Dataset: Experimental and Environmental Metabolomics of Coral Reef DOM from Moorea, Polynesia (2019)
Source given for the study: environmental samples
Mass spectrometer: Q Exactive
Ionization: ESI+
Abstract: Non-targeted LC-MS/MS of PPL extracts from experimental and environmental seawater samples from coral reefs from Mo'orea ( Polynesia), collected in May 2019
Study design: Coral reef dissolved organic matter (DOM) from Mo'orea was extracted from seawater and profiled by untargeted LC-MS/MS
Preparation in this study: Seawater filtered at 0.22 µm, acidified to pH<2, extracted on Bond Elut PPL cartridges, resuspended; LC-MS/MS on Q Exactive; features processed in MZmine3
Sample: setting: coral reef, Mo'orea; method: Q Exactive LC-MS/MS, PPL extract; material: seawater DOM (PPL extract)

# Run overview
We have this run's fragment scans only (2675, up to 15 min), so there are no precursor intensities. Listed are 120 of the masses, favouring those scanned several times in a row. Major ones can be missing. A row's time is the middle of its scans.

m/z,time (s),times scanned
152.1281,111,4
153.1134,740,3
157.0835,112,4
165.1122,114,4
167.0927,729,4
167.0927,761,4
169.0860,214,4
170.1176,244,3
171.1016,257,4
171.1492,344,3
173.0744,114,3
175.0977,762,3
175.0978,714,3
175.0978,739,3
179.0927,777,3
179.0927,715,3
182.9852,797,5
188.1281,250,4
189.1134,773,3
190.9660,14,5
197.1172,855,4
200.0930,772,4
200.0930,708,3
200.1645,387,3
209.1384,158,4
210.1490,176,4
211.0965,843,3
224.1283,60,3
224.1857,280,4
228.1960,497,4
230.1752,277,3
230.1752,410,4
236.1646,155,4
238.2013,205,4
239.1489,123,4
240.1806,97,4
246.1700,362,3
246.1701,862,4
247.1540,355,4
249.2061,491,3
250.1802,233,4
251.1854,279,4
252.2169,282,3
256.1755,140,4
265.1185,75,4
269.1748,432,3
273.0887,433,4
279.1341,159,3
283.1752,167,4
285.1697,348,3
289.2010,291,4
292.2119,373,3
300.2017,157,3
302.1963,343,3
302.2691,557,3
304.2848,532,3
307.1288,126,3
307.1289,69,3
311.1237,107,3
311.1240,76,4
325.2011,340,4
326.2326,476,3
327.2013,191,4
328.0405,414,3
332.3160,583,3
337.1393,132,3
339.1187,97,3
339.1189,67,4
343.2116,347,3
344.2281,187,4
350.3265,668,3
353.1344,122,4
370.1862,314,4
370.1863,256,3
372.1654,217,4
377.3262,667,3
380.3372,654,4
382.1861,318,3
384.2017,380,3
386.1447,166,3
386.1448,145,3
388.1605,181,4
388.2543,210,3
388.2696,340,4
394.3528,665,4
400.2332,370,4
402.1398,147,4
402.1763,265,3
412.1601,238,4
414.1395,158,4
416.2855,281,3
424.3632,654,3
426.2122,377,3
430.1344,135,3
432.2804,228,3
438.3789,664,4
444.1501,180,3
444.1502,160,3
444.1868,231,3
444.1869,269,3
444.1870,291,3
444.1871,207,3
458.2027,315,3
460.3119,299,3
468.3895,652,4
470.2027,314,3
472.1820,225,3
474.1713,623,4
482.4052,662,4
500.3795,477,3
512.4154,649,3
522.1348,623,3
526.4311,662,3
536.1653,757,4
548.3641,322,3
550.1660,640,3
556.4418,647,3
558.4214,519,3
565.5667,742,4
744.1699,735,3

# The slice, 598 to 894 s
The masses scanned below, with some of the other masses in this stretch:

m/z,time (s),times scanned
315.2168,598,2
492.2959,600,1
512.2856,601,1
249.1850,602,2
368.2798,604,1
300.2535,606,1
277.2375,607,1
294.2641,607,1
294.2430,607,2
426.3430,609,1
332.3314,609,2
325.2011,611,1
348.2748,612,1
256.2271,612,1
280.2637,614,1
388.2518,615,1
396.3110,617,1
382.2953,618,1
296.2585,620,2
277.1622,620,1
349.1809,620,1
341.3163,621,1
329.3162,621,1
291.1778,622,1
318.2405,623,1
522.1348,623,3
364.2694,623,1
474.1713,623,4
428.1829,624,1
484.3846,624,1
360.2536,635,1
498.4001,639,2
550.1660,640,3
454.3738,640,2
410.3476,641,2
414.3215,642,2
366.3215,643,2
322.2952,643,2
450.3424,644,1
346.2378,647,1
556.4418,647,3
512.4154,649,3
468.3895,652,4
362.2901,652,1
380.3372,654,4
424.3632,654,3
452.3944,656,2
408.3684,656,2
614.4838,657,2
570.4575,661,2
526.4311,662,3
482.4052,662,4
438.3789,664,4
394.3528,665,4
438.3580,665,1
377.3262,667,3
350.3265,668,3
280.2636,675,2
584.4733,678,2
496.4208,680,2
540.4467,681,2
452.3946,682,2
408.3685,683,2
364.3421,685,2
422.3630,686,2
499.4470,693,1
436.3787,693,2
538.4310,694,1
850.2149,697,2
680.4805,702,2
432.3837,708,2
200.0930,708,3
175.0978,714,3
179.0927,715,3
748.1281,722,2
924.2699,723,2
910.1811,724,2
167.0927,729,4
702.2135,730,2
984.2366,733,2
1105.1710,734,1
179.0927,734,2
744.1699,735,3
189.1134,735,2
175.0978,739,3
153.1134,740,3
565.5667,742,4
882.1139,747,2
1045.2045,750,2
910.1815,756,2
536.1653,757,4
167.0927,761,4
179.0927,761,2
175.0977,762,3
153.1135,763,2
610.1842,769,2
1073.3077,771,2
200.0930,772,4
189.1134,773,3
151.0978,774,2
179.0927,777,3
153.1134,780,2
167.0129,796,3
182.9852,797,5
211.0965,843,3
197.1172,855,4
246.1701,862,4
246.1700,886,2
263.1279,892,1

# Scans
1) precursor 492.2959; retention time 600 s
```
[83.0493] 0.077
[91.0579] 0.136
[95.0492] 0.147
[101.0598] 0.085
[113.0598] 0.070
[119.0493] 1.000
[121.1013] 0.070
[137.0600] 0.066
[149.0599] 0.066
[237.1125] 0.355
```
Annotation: Assigned ions: 237.1125 C13H17O4+, 119.0493 C8H7O+. Tentative composition C27H42NO7+. Estimated probability 0.57.

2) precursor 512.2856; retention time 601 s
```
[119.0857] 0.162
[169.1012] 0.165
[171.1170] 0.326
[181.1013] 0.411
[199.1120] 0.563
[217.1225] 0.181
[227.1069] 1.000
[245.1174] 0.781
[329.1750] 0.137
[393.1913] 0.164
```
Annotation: Assigned product ions: 245.1174 C15H17O3+, 227.1069 C15H15O2+, 217.1225 C14H17O2+, 199.1120 C14H15O+, 181.1013 C14H13+, 171.1170 C13H15+. Ion C26H42NO9+, likely [M+NH4]+ of C26H38O9; structure open. Estimated probability 0.99.

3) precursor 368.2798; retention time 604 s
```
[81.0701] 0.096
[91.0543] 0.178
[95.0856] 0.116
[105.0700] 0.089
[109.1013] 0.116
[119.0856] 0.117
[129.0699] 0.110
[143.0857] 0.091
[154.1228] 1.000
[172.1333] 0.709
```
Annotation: Composition C21H38NO4+; not identified further. Estimated probability 0.99.

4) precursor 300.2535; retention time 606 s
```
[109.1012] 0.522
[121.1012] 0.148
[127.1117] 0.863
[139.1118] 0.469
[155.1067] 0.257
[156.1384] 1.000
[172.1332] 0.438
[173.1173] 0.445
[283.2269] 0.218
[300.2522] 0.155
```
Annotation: Assigned ions: 156.1384 C9H18NO+, 139.1118 C9H15O+, 127.1117 C8H15O+, 109.1012 C8H13+. Composition C17H34NO3+; not identified further. Estimated probability 0.99.

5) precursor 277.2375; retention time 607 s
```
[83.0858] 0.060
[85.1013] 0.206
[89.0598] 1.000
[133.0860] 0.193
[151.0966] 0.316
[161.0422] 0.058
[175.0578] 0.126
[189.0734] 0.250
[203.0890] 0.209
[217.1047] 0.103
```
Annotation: Assigned product ions: 151.0966 C6H15O4+, 85.1013 C6H13+. Tentatively 2-[2-(2-nonoxyethoxy)ethoxy]ethanol, CCCCCCCCCOCCOCCOCCO (C15H32O4, [M+H]+). Estimated probability 0.69. Likely class: Organooxygen compounds.
Candidates for C15H32O4 [M+H]+, with the chance of each:
- 2-[2-(2-nonoxyethoxy)ethoxy]ethanol, CCCCCCCCCOCCOCCOCCO: 0.69
- 2-[2-[2-(2-methyloctoxy)ethoxy]ethoxy]ethanol, CCCCCCC(C)COCCOCCOCCO: 0.03
- none of these: 0.28

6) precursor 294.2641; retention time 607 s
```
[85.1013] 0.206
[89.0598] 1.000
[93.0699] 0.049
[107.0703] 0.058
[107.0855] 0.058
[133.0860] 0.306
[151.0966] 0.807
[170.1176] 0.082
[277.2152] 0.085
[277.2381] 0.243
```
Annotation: Appears at about the same time as scan 5, and the two masses fit one molecule, C15H32O4, as [M+H]+ there and [M+NH4]+ here. So this ion is probably C15H36NO4+.
Candidates for C15H32O4 [M+NH4]+, with the chance of each:
- 2-[2-(2-nonoxyethoxy)ethoxy]ethanol, CCCCCCCCCOCCOCCOCCO: 0.45
- 2-[2-[2-(7-methyloctoxy)ethoxy]ethoxy]ethanol, CC(C)CCCCCCOCCOCCOCCO: 0.04
- none of these: 0.51

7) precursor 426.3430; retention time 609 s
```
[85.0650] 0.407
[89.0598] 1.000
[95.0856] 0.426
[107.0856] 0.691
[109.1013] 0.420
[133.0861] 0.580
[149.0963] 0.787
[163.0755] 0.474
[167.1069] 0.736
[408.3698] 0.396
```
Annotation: Assigned product ions: 149.0963 C10H13O+, 89.0598 C4H9O2+. Composition C21H48NO7+; not identified further. Estimated probability 0.99. Likely class: Organooxygen compounds.

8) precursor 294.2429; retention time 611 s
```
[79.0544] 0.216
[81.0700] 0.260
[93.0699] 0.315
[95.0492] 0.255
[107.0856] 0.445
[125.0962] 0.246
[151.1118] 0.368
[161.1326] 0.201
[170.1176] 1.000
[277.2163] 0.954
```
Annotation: Fragments: 277.2163 C18H29O2+, 170.1176 C9H16NO2+, 151.1118 C10H15O+, 107.0856 C8H11+. Composition C18H32NO2+; not identified further. Estimated probability 0.98.

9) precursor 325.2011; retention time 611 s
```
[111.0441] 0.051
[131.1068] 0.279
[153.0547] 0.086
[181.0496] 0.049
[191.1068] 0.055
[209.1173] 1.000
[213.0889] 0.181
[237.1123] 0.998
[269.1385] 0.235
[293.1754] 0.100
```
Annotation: Assigned ions: 293.1754 C17H25O4+, 269.1385 C14H21O5+, 237.1123 C13H17O4+, 209.1173 C12H17O3+, 153.0547 C8H9O3+, 131.1068 C7H15O2+. Ion C18H29O5+, likely [M+H]+ of C18H28O5; structure open. Estimated probability 0.90.

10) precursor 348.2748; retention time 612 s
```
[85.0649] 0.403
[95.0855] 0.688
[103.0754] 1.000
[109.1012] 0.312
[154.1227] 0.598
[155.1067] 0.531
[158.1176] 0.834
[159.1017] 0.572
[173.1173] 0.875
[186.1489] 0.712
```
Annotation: Assigned ions: 173.1173 C9H17O3+, 103.0754 C5H11O2+. Composition C18H38NO5+; not identified further. Estimated probability 0.99.

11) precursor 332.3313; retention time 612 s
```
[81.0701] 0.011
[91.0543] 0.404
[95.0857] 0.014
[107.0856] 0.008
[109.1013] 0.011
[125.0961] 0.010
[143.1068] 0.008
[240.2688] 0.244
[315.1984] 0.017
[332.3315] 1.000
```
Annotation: Assigned product ions: 240.2688 C16H34N+, 91.0543 C7H7+. Benzyl-dimethyl-tetradecylammonium, CCCCCCCCCCCCCC[N+](C)(C)Cc1ccccc1 or a close isomer (C23H42N, [M]+). Estimated probability 0.93. Likely class: Benzene and substituted derivatives.

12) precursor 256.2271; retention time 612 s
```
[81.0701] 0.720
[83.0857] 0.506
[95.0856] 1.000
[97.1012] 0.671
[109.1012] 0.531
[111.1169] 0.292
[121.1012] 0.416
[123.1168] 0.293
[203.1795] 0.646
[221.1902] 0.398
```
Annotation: Assigned ions: 95.0856 C7H11+, 81.0701 C6H9+. Composition C15H30NO2+; not identified further. Estimated probability 0.99.

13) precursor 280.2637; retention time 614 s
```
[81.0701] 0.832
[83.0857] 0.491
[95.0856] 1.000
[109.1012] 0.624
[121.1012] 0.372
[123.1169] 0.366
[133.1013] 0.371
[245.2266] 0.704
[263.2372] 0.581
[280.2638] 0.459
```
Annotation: Assigned product ions: 245.2266 C18H29+, 109.1012 C8H13+, 95.0856 C7H11+, 81.0701 C6H9+. Composition C18H34NO+; not identified further. Estimated probability 0.99.

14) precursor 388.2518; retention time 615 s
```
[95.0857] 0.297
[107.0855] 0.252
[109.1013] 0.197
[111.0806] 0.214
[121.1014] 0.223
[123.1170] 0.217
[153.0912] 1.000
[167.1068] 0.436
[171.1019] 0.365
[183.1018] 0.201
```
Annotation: Fragments: 167.1068 C10H15O2+, 153.0912 C9H13O2+. Formula only (level 4): C20H37NO4S, [M+H]+.

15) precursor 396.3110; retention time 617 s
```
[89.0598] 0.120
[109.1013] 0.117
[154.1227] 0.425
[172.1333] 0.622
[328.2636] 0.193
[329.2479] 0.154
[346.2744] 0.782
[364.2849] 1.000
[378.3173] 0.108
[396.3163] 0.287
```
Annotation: Fragments: 364.2849 C22H38NO3+, 346.2744 C22H36NO2+, 329.2479 C22H33O2+, 328.2636 C22H34NO+, 172.1333 C9H18NO2+, 154.1227 C9H16NO+. Composition C23H42NO4+; not identified further. Estimated probability 0.99.

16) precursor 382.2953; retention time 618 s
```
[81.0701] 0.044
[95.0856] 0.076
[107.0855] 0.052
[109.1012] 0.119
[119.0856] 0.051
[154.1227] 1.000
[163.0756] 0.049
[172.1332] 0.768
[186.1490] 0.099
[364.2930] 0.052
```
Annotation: Fragment formulas: 186.1490 C10H20NO2+, 172.1332 C9H18NO2+, 154.1227 C9H16NO+, 109.1012 C8H13+, 107.0855 C8H11+, 95.0856 C7H11+. Composition C22H40NO4+; not identified further. Estimated probability 0.99.

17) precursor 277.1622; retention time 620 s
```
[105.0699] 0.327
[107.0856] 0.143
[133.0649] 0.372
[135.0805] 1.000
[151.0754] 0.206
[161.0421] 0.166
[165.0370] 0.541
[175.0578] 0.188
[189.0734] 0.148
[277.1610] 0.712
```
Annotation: Tentative composition C17H25OS+. This scan alone may not settle the call. Estimated probability 0.88.

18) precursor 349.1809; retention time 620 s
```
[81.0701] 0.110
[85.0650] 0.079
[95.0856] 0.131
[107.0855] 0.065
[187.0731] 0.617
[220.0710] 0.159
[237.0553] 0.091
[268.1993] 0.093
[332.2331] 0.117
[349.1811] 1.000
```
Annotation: Tentative composition C18H30NaO3S+. Estimated probability 0.66.

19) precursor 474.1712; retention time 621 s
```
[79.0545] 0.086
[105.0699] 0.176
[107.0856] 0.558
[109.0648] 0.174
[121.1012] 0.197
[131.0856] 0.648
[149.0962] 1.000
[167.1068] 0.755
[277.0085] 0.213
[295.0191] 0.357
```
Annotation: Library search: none. No formula scored well. Low-mass fragments fit 167.1068 C10H15O2+, 149.0962 C10H13O+, 131.0856 C10H11+, 121.1012 C9H13+, 107.0856 C8H11+.

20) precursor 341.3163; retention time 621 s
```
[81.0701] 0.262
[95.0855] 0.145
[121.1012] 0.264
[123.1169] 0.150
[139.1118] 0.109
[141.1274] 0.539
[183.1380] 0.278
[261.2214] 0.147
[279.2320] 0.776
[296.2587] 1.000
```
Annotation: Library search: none. Tentative formulas, best first: C20H41N2O2+, score 0.45. Losses from the precursor: C2H7N to 296.2587. Low-mass fragments fit 141.1274 C9H17O+, 123.1169 C9H15+, 121.1012 C9H13+, 95.0855 C7H11+, 81.0701 C6H9+.

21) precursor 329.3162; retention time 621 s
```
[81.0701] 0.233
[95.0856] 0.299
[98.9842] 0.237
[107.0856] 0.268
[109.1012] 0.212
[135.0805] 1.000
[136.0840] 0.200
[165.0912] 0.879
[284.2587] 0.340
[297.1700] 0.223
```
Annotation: Tentative composition C19H41N2O2+. This spectrum alone may not be enough to confirm it. Estimated probability 0.66.

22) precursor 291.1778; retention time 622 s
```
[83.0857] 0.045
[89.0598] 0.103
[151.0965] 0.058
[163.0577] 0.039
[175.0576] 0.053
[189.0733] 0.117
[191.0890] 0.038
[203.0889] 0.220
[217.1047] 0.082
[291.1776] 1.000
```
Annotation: Fragments: 217.1047 C14H17S+, 203.0889 C13H15S+, 189.0733 C12H13S+. Tentative composition C18H27OS+. Estimated probability 0.90.

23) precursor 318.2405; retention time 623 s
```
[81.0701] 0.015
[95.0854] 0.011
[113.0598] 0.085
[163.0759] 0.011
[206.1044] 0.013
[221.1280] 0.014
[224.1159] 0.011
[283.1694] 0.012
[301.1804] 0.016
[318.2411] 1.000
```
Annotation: A weak lead: FA 18:2;O amide, C18H33NO2, [M+Na]+. Another ion of the same compound would help confirm this. Estimated probability 0.51.

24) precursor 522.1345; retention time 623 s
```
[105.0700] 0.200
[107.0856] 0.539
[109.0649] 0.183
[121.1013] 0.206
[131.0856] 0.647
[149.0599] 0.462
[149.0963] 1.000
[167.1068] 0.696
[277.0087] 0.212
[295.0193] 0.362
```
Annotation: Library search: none. Tentative formulas, best first: C18H30NNaO13P+, score 0.25. Low-mass fragments fit 167.1068 C10H15O2+, 149.0963 C10H13O+, 131.0856 C10H11+, 121.1013 C9H13+, 107.0856 C8H11+.

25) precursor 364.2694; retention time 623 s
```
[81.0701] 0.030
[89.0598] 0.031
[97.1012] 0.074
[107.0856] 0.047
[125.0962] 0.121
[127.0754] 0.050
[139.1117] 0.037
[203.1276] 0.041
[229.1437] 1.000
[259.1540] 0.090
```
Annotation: Assigned product ions: 203.1276 C10H19O4+, 127.0754 C7H11O2+, 125.0962 C8H13O+, 107.0856 C8H11+, 97.1012 C7H13+. Ion C18H38NO6+, likely [M+NH4]+ of C18H34O6; structure open. Much of the strong signal is not assigned to this ion.

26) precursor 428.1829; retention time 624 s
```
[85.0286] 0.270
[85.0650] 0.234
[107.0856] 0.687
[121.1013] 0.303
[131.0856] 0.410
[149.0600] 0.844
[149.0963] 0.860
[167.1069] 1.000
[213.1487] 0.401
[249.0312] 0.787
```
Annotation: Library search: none. No formula scored well. Low-mass fragments fit 167.1069 C10H15O2+, 149.0963 C10H13O+, 131.0856 C10H11+, 121.1013 C9H13+, 107.0856 C8H11+.

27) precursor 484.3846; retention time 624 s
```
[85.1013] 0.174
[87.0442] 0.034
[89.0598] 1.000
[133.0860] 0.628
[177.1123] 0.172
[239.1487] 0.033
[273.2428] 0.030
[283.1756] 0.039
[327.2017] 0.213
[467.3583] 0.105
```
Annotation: Fragments: 133.0860 C6H13O3+, 89.0598 C4H9O2+. Tentatively CCCCCCCCCCOCCOCCOCCOCCOCCOCCOCCO or a related isomer (C24H50O8, [M+NH4]+). Estimated probability 0.65. Likely class: Organooxygen compounds.

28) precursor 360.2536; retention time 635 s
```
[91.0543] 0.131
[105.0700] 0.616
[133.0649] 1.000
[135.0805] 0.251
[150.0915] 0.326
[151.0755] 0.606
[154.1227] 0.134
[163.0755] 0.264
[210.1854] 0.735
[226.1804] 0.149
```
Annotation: Assigned product ions: 210.1854 C13H24NO+, 163.0755 C10H11O2+, 151.0755 C9H11O2+, 150.0915 C9H12NO+, 133.0649 C9H9O+, 105.0700 C8H9+. Composition C22H34NO3+; not identified further. Estimated probability 0.98.

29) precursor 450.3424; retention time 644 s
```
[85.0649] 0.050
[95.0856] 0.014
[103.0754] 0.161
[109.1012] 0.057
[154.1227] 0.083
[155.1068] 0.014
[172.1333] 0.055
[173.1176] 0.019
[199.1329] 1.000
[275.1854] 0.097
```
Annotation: Fragments: 275.1854 C14H27O5+, 199.1329 C11H19O3+, 154.1227 C9H16NO+, 103.0754 C5H11O2+. Tentative composition C23H48NO7+. Estimated probability 0.81.

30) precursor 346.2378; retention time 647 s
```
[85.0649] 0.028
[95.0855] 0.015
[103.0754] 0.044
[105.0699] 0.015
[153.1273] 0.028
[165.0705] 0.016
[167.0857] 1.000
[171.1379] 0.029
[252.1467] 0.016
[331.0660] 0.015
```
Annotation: Peaks explained: 167.0857 C13H11+, 103.0754 C5H11O2+. Ion C21H32NO3+, likely [M+NH4]+ of C21H28O3; structure open. Estimated probability 0.86.

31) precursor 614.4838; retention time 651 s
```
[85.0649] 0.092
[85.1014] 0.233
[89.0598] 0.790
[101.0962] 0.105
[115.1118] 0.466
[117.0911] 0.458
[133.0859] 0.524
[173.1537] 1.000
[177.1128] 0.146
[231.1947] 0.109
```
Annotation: Peaks explained: 173.1537 C10H21O2+, 133.0859 C6H13O3+, 117.0911 C6H13O2+, 115.1118 C7H15O+, 89.0598 C4H9O2+, 85.1014 C6H13+. Ion C31H68NO10+, likely [M+NH4]+ of C31H64O10; structure open. Estimated probability 0.93. Likely class: Organooxygen compounds.
Candidates for C31H64O10 [M+NH4]+, with the chance of each:
- CCCCOCC(C)OCC(C)OCC(C)OCC(C)OCC(C)OCC(C)OCC(C)OCC(C)OCC(C)O: 0.43
- CCCCOC(C)COC(C)COC(C)COC(C)COC(C)COC(C)COC(C)COC(C)COC(C)CO: 0.14
- none of these: 0.43

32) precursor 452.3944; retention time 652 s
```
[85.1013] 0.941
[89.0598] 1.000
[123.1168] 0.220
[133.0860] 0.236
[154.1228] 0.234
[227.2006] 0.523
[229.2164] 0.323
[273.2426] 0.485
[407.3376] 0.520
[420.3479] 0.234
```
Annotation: Fragment formulas: 227.2006 C14H27O2+, 85.1013 C6H13+. Composition C24H54NO6+; not identified further. Estimated probability 0.98. Likely class: Organooxygen compounds.

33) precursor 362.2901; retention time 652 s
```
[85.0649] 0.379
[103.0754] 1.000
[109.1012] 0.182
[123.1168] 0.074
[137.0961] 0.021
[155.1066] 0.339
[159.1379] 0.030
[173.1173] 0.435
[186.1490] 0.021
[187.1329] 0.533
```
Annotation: Fragments: 187.1329 C10H19O3+, 103.0754 C5H11O2+. Composition C19H40NO5+; not identified further. Estimated probability 0.99.

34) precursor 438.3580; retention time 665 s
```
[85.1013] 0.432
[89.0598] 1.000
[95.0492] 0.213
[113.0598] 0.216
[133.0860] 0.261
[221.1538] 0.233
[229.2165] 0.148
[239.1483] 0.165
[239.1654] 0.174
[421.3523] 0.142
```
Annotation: Composition C26H48NO4+; not identified further. Another ion of the same compound would help confirm this. Estimated probability 0.94.

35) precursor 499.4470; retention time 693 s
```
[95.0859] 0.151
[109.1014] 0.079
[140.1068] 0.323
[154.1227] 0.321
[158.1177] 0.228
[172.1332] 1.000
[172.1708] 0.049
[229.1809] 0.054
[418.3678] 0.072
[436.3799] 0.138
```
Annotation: Peaks explained: 172.1332 C9H18NO2+, 140.1068 C8H14NO+. Composition C29H59N2O4+; not identified further. Estimated probability 0.91.

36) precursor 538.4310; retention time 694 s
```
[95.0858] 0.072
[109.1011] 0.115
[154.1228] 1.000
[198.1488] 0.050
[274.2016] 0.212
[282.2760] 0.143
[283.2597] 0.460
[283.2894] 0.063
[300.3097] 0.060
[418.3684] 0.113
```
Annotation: Composition C28H60NO8+; not identified further. Estimated probability 0.92. Likely class: Fatty Acyls. This scan alone may not settle the call.

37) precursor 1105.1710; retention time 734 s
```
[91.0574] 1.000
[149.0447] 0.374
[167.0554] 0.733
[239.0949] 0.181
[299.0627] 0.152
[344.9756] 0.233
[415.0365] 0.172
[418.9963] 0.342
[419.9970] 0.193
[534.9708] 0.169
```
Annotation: Likely siloxane background ion. Estimated probability 0.95.

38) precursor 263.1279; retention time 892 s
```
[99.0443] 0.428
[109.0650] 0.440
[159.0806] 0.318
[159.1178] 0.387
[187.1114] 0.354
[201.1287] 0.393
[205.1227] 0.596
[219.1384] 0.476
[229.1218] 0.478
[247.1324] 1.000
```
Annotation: Fragments: 219.1384 C14H19O2+, 205.1227 C13H17O2+, 109.0650 C7H9O+. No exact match. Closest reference: artemisinin, CC1CCC2C(C)C(=O)OC3OC4(C)CCC1C32OO4 ([M+H-H2O]+ 265.1434), shifted by -2.0157 (-H2). That gives C15H19O4+. The formula is firmer than the structure.

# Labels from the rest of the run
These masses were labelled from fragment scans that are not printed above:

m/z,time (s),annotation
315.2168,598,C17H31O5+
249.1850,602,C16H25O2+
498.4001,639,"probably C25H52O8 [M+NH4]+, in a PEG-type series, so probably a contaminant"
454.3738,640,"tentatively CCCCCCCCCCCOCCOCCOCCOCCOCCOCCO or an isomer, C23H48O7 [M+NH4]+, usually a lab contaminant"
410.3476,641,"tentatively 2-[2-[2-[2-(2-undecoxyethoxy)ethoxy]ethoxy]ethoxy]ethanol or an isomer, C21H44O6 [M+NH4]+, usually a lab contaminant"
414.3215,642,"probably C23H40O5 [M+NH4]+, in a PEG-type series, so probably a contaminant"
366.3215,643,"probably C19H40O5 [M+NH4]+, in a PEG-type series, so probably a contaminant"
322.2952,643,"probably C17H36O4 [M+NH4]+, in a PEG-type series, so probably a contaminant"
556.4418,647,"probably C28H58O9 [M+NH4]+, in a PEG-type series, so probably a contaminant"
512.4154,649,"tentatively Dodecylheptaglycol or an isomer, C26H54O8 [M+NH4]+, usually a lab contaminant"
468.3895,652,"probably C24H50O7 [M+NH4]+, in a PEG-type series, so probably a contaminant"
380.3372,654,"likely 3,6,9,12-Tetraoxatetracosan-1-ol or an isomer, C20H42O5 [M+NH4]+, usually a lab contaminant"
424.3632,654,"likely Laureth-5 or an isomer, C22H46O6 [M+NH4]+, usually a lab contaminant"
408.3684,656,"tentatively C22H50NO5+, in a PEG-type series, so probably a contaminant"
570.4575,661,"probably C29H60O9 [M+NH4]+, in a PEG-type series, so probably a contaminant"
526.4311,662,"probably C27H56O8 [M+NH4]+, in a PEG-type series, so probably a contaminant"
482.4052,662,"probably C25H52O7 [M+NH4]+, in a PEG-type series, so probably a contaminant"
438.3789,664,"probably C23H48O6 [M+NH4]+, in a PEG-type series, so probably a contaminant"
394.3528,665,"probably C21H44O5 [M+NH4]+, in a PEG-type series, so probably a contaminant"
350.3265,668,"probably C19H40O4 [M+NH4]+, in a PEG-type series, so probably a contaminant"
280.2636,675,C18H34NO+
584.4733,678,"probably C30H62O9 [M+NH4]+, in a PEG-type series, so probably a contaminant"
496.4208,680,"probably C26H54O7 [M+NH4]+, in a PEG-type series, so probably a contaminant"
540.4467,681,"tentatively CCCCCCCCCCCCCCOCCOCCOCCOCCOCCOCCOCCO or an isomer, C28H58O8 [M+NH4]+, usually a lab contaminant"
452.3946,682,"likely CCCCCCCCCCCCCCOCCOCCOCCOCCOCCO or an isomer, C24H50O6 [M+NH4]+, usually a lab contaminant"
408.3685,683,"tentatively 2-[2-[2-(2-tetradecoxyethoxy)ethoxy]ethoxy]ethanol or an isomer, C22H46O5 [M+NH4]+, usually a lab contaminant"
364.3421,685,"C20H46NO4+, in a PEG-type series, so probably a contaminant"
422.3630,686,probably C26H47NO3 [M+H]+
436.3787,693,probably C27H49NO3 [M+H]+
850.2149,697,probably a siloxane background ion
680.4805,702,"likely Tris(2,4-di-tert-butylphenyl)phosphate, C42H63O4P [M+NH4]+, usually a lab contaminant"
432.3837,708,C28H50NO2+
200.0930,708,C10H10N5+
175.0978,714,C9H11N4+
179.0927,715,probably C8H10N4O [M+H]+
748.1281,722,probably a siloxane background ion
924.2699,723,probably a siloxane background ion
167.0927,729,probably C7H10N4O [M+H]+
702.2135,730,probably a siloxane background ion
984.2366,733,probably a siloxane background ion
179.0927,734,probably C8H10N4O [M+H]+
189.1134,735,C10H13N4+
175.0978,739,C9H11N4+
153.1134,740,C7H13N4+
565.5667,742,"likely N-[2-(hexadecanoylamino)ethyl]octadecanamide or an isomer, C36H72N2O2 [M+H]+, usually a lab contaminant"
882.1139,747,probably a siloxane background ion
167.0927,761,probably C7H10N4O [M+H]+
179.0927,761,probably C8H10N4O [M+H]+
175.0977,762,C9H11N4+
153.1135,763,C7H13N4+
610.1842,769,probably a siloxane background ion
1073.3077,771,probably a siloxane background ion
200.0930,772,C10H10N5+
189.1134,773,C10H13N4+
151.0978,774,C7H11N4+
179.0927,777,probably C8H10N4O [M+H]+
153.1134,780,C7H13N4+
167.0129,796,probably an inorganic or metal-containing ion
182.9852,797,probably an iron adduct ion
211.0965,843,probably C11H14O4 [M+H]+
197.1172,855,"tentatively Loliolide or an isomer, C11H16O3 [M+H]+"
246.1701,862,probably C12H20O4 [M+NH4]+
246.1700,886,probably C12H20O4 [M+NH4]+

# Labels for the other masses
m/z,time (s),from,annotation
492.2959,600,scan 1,tentatively C27H42NO7+
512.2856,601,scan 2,probably C26H38O9 [M+NH4]+
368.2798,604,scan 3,C21H38NO4+
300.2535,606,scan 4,C17H34NO3+
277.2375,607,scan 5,"tentatively 2-[2-(2-nonoxyethoxy)ethoxy]ethanol, C15H32O4 [M+H]+, usually a lab contaminant"
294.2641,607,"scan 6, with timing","probably [M+NH4]+ of the molecule that gives 277.2375 (tentatively 2-[2-(2-nonoxyethoxy)ethoxy]ethanol), usually a lab contaminant"
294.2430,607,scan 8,C18H32NO2+
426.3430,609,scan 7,C21H48NO7+
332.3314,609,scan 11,"Benzyl-dimethyl-tetradecylammonium or an isomer, C23H42N [M]+, usually a lab contaminant"
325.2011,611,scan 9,probably C18H28O5 [M+H]+
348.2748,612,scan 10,C18H38NO5+
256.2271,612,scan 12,C15H30NO2+
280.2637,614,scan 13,C18H34NO+
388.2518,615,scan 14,probably C20H37NO4S [M+H]+
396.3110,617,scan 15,C23H42NO4+
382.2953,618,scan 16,C22H40NO4+
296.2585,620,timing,probably [M+H]+ of the molecule that gives 318.2405 (tentatively FA 18:2;O amide)
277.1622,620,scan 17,tentatively C17H25OS+
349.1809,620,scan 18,tentatively C18H30NaO3S+
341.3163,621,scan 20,unassigned
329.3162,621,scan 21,tentatively C19H41N2O2+
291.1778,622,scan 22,tentatively C18H27OS+
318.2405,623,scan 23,"tentatively FA 18:2;O amide, C18H33NO2 [M+Na]+"
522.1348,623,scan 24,unassigned
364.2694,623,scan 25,probably C18H34O6 [M+NH4]+ (the spectrum may be mixed)
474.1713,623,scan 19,unassigned
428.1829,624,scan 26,unassigned
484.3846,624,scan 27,"tentatively CCCCCCCCCCOCCOCCOCCOCCOCCOCCOCCO or an isomer, C24H50O8 [M+NH4]+, usually a lab contaminant"
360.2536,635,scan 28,C22H34NO3+
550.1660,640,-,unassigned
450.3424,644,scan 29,tentatively C23H48NO7+
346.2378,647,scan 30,probably C21H28O3 [M+NH4]+
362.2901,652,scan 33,C19H40NO5+
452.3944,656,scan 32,"C24H54NO6+, in a PEG-type series, so probably a contaminant"
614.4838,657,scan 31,probably C31H64O10 [M+NH4]+
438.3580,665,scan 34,probably C26H48NO4+
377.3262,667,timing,"probably [M+H]+ of the molecule that gives 394.3528 (C21H44O5), in a PEG-type series, so probably a contaminant"
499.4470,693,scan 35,C29H59N2O4+
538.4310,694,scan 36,probably C28H60NO8+
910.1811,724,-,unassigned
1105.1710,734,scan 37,probably a siloxane background ion
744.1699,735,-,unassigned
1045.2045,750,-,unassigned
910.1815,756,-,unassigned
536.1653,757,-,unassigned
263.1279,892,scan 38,C15H19O4+

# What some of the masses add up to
- At 607 s, 2 masses probably come from one molecule, tentatively 2-[2-(2-nonoxyethoxy)ethoxy]ethanol (C15H32O4), usually a lab contaminant: 277.2375 [M+H]+ and 294.2641 [M+NH4]+.
- At 623 s, 2 masses probably come from one molecule, tentatively FA 18:2;O amide (C18H33NO2): 318.2405 [M+Na]+ and 296.2585 [M+H]+.
- At 665 s, 2 masses probably come from one molecule, C21H44O5, in a PEG-type series, so probably a contaminant: 394.3528 [M+NH4]+ and 377.3262 [M+H]+.